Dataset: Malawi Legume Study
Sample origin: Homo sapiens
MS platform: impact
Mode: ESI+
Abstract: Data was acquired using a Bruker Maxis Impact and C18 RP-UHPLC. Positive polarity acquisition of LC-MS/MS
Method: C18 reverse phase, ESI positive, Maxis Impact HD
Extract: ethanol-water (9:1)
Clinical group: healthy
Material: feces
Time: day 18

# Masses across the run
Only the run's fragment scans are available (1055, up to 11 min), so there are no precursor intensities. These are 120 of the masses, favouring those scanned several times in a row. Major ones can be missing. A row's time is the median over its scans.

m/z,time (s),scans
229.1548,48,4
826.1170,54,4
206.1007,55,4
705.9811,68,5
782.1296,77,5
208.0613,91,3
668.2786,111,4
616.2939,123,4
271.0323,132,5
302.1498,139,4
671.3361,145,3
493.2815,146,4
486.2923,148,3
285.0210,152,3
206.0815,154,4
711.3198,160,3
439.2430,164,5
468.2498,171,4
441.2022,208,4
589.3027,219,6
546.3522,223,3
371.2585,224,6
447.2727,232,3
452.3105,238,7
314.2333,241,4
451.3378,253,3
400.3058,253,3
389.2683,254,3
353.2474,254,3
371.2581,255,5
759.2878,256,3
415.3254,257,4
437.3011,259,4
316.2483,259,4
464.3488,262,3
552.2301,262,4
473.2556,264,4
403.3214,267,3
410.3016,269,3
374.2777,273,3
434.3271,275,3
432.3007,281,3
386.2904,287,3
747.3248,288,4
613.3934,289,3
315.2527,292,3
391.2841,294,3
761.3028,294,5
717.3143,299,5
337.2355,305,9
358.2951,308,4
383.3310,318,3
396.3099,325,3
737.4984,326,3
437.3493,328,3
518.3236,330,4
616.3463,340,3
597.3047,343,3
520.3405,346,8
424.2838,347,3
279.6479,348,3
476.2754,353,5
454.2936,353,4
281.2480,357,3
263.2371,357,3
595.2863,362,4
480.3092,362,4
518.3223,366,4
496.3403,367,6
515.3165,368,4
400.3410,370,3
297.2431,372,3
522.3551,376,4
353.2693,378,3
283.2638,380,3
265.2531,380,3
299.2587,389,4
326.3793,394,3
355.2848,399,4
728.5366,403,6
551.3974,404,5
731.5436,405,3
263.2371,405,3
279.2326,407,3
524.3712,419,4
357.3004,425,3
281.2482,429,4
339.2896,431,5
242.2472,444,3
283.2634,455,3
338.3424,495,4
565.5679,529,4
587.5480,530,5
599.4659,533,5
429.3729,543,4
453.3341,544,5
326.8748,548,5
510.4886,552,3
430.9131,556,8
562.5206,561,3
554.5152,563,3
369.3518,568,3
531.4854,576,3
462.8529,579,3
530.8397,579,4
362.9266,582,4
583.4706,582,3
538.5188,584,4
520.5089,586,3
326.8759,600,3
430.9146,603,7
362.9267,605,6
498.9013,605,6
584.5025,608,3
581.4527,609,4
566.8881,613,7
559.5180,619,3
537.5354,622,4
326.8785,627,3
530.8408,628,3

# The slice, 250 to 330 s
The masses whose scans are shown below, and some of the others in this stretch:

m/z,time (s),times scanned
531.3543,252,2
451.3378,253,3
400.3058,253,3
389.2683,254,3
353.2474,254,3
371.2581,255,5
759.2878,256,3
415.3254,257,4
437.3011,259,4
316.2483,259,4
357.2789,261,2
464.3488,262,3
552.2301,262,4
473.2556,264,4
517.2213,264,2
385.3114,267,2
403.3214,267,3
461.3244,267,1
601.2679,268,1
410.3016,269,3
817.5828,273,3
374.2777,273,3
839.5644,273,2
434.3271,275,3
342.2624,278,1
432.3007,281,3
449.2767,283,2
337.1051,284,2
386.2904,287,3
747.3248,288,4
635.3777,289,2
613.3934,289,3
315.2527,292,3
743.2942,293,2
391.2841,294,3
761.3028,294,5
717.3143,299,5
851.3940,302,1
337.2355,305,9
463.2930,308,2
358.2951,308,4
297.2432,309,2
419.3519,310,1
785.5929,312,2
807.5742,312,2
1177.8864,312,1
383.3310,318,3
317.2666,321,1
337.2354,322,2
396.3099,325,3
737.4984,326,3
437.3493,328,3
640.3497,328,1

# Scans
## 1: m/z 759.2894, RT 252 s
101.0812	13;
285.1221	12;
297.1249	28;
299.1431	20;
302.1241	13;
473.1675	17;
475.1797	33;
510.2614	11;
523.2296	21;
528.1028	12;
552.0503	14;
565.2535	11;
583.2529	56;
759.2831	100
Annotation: C39H43N4O12+; most likely C39H42N4O12 as [M+H]+. No structure assigned. (p = 0.78). Likely class: Tetrapyrroles and derivatives. This scan alone may not settle the call.
Annotated peaks:
- m/z 285.1221 C16H17N2O3+
- m/z 297.1249 C20H15N3+•
- m/z 299.1431 C22H19O+
- m/z 302.1241 C13H20NO7+
- m/z 523.2296 C25H35N2O10+
- m/z 528.1028 C27H18N3O9+
- m/z 565.2535 C31H37N2O8+
- m/z 759.2831 precursor

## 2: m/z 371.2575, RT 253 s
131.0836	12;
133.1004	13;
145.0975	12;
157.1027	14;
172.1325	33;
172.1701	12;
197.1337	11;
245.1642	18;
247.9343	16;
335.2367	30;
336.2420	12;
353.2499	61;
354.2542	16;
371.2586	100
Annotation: Tentative composition C24H35O3+.

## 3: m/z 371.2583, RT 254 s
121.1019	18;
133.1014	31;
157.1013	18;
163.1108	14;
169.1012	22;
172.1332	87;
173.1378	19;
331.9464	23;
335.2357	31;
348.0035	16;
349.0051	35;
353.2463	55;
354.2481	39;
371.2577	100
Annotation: Ion formula C24H35O3+; adduct and structure open. Some main peaks are unassigned, so the spectrum may be mixed.

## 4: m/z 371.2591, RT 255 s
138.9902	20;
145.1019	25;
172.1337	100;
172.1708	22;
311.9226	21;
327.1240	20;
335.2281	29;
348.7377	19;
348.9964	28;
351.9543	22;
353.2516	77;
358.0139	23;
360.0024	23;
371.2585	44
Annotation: Ion formula C24H35O3+; adduct and structure open. This scan alone may not settle the call. Some main peaks are unassigned, so the spectrum may be mixed.

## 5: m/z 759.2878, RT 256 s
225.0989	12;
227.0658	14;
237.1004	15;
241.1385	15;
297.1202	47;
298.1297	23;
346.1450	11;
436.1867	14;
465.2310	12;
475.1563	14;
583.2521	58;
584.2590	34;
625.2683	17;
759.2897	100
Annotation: C39H43N4O12+; most likely C39H42N4O12 as [M+H]+. No structure assigned. (p = 0.81). Likely class: Tetrapyrroles and derivatives. This scan alone may not settle the call.
Annotated peaks:
- m/z 225.0989 C11H15NO4+•
- m/z 227.0658 C9H11N2O5+
- m/z 241.1385 C8H21N2O6+
- m/z 297.1202 C14H19NO6+•
- m/z 298.1297 C17H18N2O3+•
- m/z 346.1450 C10H24N3O10+
- m/z 436.1867 C24H26N3O5+
- m/z 475.1563 C19H27N2O12+
- m/z 584.2590 C30H38N3O9+
- m/z 759.2897 precursor

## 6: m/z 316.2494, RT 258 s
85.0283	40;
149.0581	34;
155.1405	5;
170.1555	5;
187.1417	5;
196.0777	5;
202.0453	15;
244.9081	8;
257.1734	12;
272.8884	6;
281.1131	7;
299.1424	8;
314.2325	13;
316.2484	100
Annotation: Ion formula C17H34NO4+; adduct and structure open.

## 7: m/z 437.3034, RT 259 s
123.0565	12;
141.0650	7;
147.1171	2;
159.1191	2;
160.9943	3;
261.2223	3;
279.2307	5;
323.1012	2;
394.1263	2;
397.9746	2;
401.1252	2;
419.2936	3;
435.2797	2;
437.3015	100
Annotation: Tentative composition C27H42NaO3+. This ion alone may not settle the call.

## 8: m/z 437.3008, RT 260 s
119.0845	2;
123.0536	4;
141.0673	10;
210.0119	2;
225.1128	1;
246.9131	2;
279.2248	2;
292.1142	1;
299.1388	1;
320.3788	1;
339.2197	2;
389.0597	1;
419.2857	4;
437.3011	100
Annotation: Unknown.

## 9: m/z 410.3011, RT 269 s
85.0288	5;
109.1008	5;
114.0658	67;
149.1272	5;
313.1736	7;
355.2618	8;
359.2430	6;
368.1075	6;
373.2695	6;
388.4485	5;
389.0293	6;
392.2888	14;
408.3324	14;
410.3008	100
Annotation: Mass differences fit H2O to 392.2888. Formula candidates: C22H40N3O4+ 0.51. If right, neutral C22H39N3O4, [M+H]+. If C22H40N3O4+: fragments: 392.2888 C22H38N3O3+, 114.0658 C4H8N3O+, 109.1008 C8H13+, 85.0288 C4H5O2+.

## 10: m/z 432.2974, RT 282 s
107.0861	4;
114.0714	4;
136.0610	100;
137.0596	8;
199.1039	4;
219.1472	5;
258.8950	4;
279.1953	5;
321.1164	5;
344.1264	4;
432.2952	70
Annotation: C23H38N5O3+; most likely C23H37N5O3 as [M+H]+. No structure assigned. This scan alone may not settle the call. (p = 0.71).
Possible structures for C23H37N5O3 [M+H]+ (probability):
- O=C(O)CCCCCCCCCCCCCCCCC(=O)Nc1ncnc2nc[nH]c12 (in silico), p=0.10
- 10-(6-aminopurin-9-yl)-8-oxooctadecanoic acid, CCCCCCCCC(CC(=O)CCCCCCC(=O)O)n1cnc2c(N)ncnc21, p=0.04
- other, p=0.86
Annotated peaks:
- m/z 107.0861 C8H11+
- m/z 136.0610 C5H6N5+
- m/z 137.0596 C8H9O2+
- m/z 279.1953 C17H27O3+
- m/z 432.2952 precursor

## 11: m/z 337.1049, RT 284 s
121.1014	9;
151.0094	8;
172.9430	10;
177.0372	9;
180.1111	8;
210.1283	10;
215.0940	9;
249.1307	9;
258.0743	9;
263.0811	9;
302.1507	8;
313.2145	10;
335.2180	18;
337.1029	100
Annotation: Ion formula C18H18NaO5+; adduct and structure open. This ion alone may not settle the call.

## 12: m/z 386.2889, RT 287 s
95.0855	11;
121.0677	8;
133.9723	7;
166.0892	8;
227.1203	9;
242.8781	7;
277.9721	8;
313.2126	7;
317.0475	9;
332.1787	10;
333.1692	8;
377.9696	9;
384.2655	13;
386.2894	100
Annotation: Tentative composition C21H40NO5+. This scan alone may not settle the call.

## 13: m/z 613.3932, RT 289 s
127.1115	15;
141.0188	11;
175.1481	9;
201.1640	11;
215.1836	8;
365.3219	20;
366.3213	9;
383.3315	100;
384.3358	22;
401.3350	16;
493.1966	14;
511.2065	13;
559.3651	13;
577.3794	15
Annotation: C33H57O10+; most likely C33H56O10 as [M+H]+. No structure assigned. This scan alone may not settle the call. (p = 0.73).
Possible structures for C33H56O10 [M+H]+ (probability):
- cholestane-3,7,12,25-tetrol-3-glucuronide, CC(CCCC(C)(C)O)C1CCC2C3C(O)CC4CC(OC5OC(C(=O)O)C(O)C(O)C5O)CCC4(C)C3CC(O)C12C, p=0.18
- CC(CO)CCCC(C)C1CCC2C3C(O)CC4CC(OC5OC(C(=O)O)C(O)C(O)C5O)CCC4(C)C3CC(O)C12C (in silico), p=0.03
- other, p=0.79
Annotated peaks:
- m/z 127.1115 C8H15O+
- m/z 141.0188 C6H5O4+
- m/z 175.1481 C13H19+
- m/z 201.1640 C15H21+
- m/z 383.3315 C27H43O+

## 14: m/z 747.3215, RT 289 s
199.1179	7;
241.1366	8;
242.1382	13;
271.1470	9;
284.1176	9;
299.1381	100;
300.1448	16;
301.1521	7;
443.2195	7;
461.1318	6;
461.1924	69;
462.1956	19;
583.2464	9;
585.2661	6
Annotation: Tentative composition C39H47N4O11+. This scan alone may not settle the call. (p = 0.69).
Possible structures for C39H46N4O11 [M+H]+ (probability):
- C=CC1=C(C)C(=Cc2[nH]c(Cc3[nH]c(C=C4NC(=O)C(C)=C4C=C)c(C)c3CCC(=O)OCC3OC(O)C(O)C(O)C3O)c(CCC(=O)O)c2C)NC1=O, p=0.25
- C=CC1=C(C)C(=Cc2[nH]c(Cc3[nH]c(C=C4NC(=O)C(C)=C4C=C)c(C)c3CCC(=O)O)c(CCC(=O)OC3OC(CO)C(O)C(O)C3O)c2C)NC1=O, p=0.13
- other, p=0.62
Annotated peaks:
- m/z 199.1179 C8H15N4O2+
- m/z 242.1382 C12H20NO4+
- m/z 271.1470 C21H19+
- m/z 284.1176 C19H14N3+
- m/z 299.1381 C17H19N2O3+
- m/z 300.1448 C14H22NO6+
- m/z 461.1318 C25H21N2O7+
- m/z 461.1924 C23H29N2O8+

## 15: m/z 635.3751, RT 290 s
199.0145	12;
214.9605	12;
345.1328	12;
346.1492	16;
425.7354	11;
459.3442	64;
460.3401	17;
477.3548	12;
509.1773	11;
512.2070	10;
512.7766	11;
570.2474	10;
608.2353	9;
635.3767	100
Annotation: Elutes with scan 13, and the two masses fit one molecule, C33H56O10, as [M+H]+ there and [M+Na]+ here. So this ion is probably C33H56NaO10+.

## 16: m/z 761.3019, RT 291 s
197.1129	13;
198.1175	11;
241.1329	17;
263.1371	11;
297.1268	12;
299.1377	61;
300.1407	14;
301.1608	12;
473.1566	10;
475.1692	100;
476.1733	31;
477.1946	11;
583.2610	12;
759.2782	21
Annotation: Tentative composition C39H45N4O12+. (p = 0.56).
Possible structures for C39H44N4O12 [M+H]+ (probability):
- Bilirubin glucuronide, C=CC1=C(C)C(=Cc2[nH]c(Cc3[nH]c(C=C4NC(=O)C(C)=C4C=C)c(C)c3CCC(=O)O)c(CCC(=O)OC3OC(C(=O)O)C(O)C(O)C3O)c2C)NC1=O, p=0.08
- mono(glucosyluronic acid)bilirubin, C=CC1=C(C)C(=Cc2[nH]c(Cc3[nH]c(C=C4NC(=O)C(C)=C4C=C)c(C)c3CCC(=O)OC3OC(C(=O)O)C(O)C(O)C3O)c(CCC(=O)O)c2C)NC1=O, p=0.03
- other, p=0.89
Annotated peaks:
- m/z 197.1129 C6H17N2O5+
- m/z 241.1329 C15H17N2O+
- m/z 297.1268 C22H17O+
- m/z 299.1377 C17H19N2O3+
- m/z 301.1608 C10H25N2O8+
- m/z 475.1692 C23H27N2O9+

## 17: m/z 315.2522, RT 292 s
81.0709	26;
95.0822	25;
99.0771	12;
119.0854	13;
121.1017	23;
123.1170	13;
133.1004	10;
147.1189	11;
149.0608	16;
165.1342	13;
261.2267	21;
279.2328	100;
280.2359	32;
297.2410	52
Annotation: Ion formula C18H35O4+; adduct and structure open. This scan alone may not settle the call.

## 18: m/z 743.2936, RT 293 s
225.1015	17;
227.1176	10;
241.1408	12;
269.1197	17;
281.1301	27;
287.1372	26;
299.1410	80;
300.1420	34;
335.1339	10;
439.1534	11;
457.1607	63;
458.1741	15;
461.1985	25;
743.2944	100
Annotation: Tentative composition C39H43N4O11+. (p = 0.76). Likely class: Tetrapyrroles and derivatives.
Annotated peaks:
- m/z 225.1015 C14H13N2O+
- m/z 227.1176 C14H15N2O+
- m/z 241.1408 C11H19N3O3+•
- m/z 269.1197 C20H15N+•
- m/z 299.1410 C20H17N3+•
- m/z 439.1534 C28H23O5+
- m/z 457.1607 C23H25N2O8+
- m/z 458.1741 C31H24NO3+
- m/z 743.2944 precursor

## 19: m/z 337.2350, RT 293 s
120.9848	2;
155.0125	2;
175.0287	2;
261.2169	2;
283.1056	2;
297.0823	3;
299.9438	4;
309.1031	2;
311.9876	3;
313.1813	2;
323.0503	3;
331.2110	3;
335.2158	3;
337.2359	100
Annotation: Ion formula C18H34NaO4+; adduct and structure open. This ion alone may not settle the call.

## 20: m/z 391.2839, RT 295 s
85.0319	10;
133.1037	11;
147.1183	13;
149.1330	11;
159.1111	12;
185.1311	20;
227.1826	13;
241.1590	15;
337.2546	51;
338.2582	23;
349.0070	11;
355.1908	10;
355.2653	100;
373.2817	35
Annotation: Ion formula C24H39O4+; adduct and structure open.

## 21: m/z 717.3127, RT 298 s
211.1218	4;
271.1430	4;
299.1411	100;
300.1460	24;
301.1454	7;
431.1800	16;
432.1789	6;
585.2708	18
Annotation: Tentative composition C38H45N4O10+. This scan alone may not settle the call. (p = 0.72).
Possible structures for C38H44N4O10 [M+H]+ (probability):
- C=CC1=C(C)C(=Cc2[nH]c(Cc3[nH]c(C=C4NC(=O)C(C)=C4C=C)c(C)c3CCC(=O)O)c(CCC(=O)OC3OCC(O)C(O)C3O)c2C)NC1=O, p=0.25
- other, p=0.75
Annotated peaks:
- m/z 211.1218 C14H15N2+
- m/z 271.1430 C16H19N2O2+
- m/z 299.1411 C20H17N3+•
- m/z 431.1800 C22H27N2O7+
- m/z 432.1789 C26H26NO5+
- m/z 585.2708 C33H37N4O6+

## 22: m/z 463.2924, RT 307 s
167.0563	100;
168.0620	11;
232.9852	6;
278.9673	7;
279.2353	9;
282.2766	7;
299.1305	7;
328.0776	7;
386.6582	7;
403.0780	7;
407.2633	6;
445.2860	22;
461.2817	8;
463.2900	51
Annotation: Tentative composition C24H39N4O5+. (p = 0.54).
Annotated peaks:
- m/z 167.0563 C6H7N4O2+
- m/z 407.2633 C21H35N4O4+
- m/z 463.2900 precursor

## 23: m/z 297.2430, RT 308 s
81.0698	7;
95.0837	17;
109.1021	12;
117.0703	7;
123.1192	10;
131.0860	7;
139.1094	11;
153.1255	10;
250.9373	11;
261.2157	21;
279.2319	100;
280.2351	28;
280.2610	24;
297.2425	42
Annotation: Ion formula C18H33O3+; adduct and structure open.

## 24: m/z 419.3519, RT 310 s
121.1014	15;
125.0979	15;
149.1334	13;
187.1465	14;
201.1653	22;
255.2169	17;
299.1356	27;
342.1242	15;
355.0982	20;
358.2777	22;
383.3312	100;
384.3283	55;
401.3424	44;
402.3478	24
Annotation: Ion formula C27H47O3+; adduct and structure open.

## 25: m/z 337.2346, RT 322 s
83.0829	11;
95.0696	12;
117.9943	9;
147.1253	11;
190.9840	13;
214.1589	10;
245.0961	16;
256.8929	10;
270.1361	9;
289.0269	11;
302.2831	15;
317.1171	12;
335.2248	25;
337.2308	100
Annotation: Tentative composition C18H34NaO4+. This ion alone may not settle the call.

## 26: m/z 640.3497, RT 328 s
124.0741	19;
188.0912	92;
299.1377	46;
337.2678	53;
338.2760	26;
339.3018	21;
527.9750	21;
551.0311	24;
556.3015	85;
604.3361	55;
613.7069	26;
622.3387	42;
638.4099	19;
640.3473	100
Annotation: Mass differences fit H2O to 622.3387.

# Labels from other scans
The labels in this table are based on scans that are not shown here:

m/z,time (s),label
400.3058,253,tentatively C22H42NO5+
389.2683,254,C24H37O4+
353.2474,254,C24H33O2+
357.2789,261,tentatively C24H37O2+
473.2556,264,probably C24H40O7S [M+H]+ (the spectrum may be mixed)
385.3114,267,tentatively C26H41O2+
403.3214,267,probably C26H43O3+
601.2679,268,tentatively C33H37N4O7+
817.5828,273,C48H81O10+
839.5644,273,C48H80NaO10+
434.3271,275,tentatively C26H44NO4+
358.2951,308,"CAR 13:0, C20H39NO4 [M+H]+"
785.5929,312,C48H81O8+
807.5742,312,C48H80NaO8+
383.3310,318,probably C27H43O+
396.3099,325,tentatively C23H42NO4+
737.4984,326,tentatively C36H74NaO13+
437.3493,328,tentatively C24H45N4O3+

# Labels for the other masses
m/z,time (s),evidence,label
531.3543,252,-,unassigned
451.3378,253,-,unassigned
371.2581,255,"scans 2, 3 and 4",tentatively C24H35O3+
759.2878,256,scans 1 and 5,probably C39H42N4O12 [M+H]+
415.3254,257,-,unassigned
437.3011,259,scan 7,tentatively C27H42NaO3+
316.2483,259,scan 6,probably C17H34NO4+
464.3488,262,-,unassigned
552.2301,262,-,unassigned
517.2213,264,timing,probably [M+2Na-H]+ of the molecule that gives 473.2556 (C24H40O7S)
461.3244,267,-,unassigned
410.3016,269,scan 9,unassigned
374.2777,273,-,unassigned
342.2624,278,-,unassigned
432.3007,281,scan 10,probably C23H37N5O3 [M+H]+
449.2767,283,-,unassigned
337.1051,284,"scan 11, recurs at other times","probably C18H18NaO5+ (perhaps background, or a peak's tail)"
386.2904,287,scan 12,tentatively C21H40NO5+
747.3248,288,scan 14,tentatively C39H47N4O11+
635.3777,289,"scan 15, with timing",probably [M+Na]+ of the molecule that gives 613.3934 (C33H56O10)
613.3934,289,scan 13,probably C33H56O10 [M+H]+
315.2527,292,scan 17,probably C18H35O4+
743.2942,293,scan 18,tentatively C39H43N4O11+
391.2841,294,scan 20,probably C24H39O4+
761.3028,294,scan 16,tentatively C39H45N4O12+
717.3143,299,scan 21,tentatively C38H45N4O10+
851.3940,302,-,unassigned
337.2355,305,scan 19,probably C18H34NaO4+
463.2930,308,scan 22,tentatively C24H39N4O5+
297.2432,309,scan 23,probably C18H33O3+
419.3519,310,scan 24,probably C27H47O3+
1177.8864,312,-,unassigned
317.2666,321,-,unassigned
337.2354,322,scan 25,tentatively C18H34NaO4+
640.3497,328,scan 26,unassigned

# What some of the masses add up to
- At 264 s, 2 masses probably come from one molecule, C24H40O7S: 473.2556 [M+H]+ and 517.2213 [M+2Na-H]+.
- At 289 s, 2 masses probably come from one molecule, C33H56O10: 613.3934 [M+H]+ and 635.3777 [M+Na]+.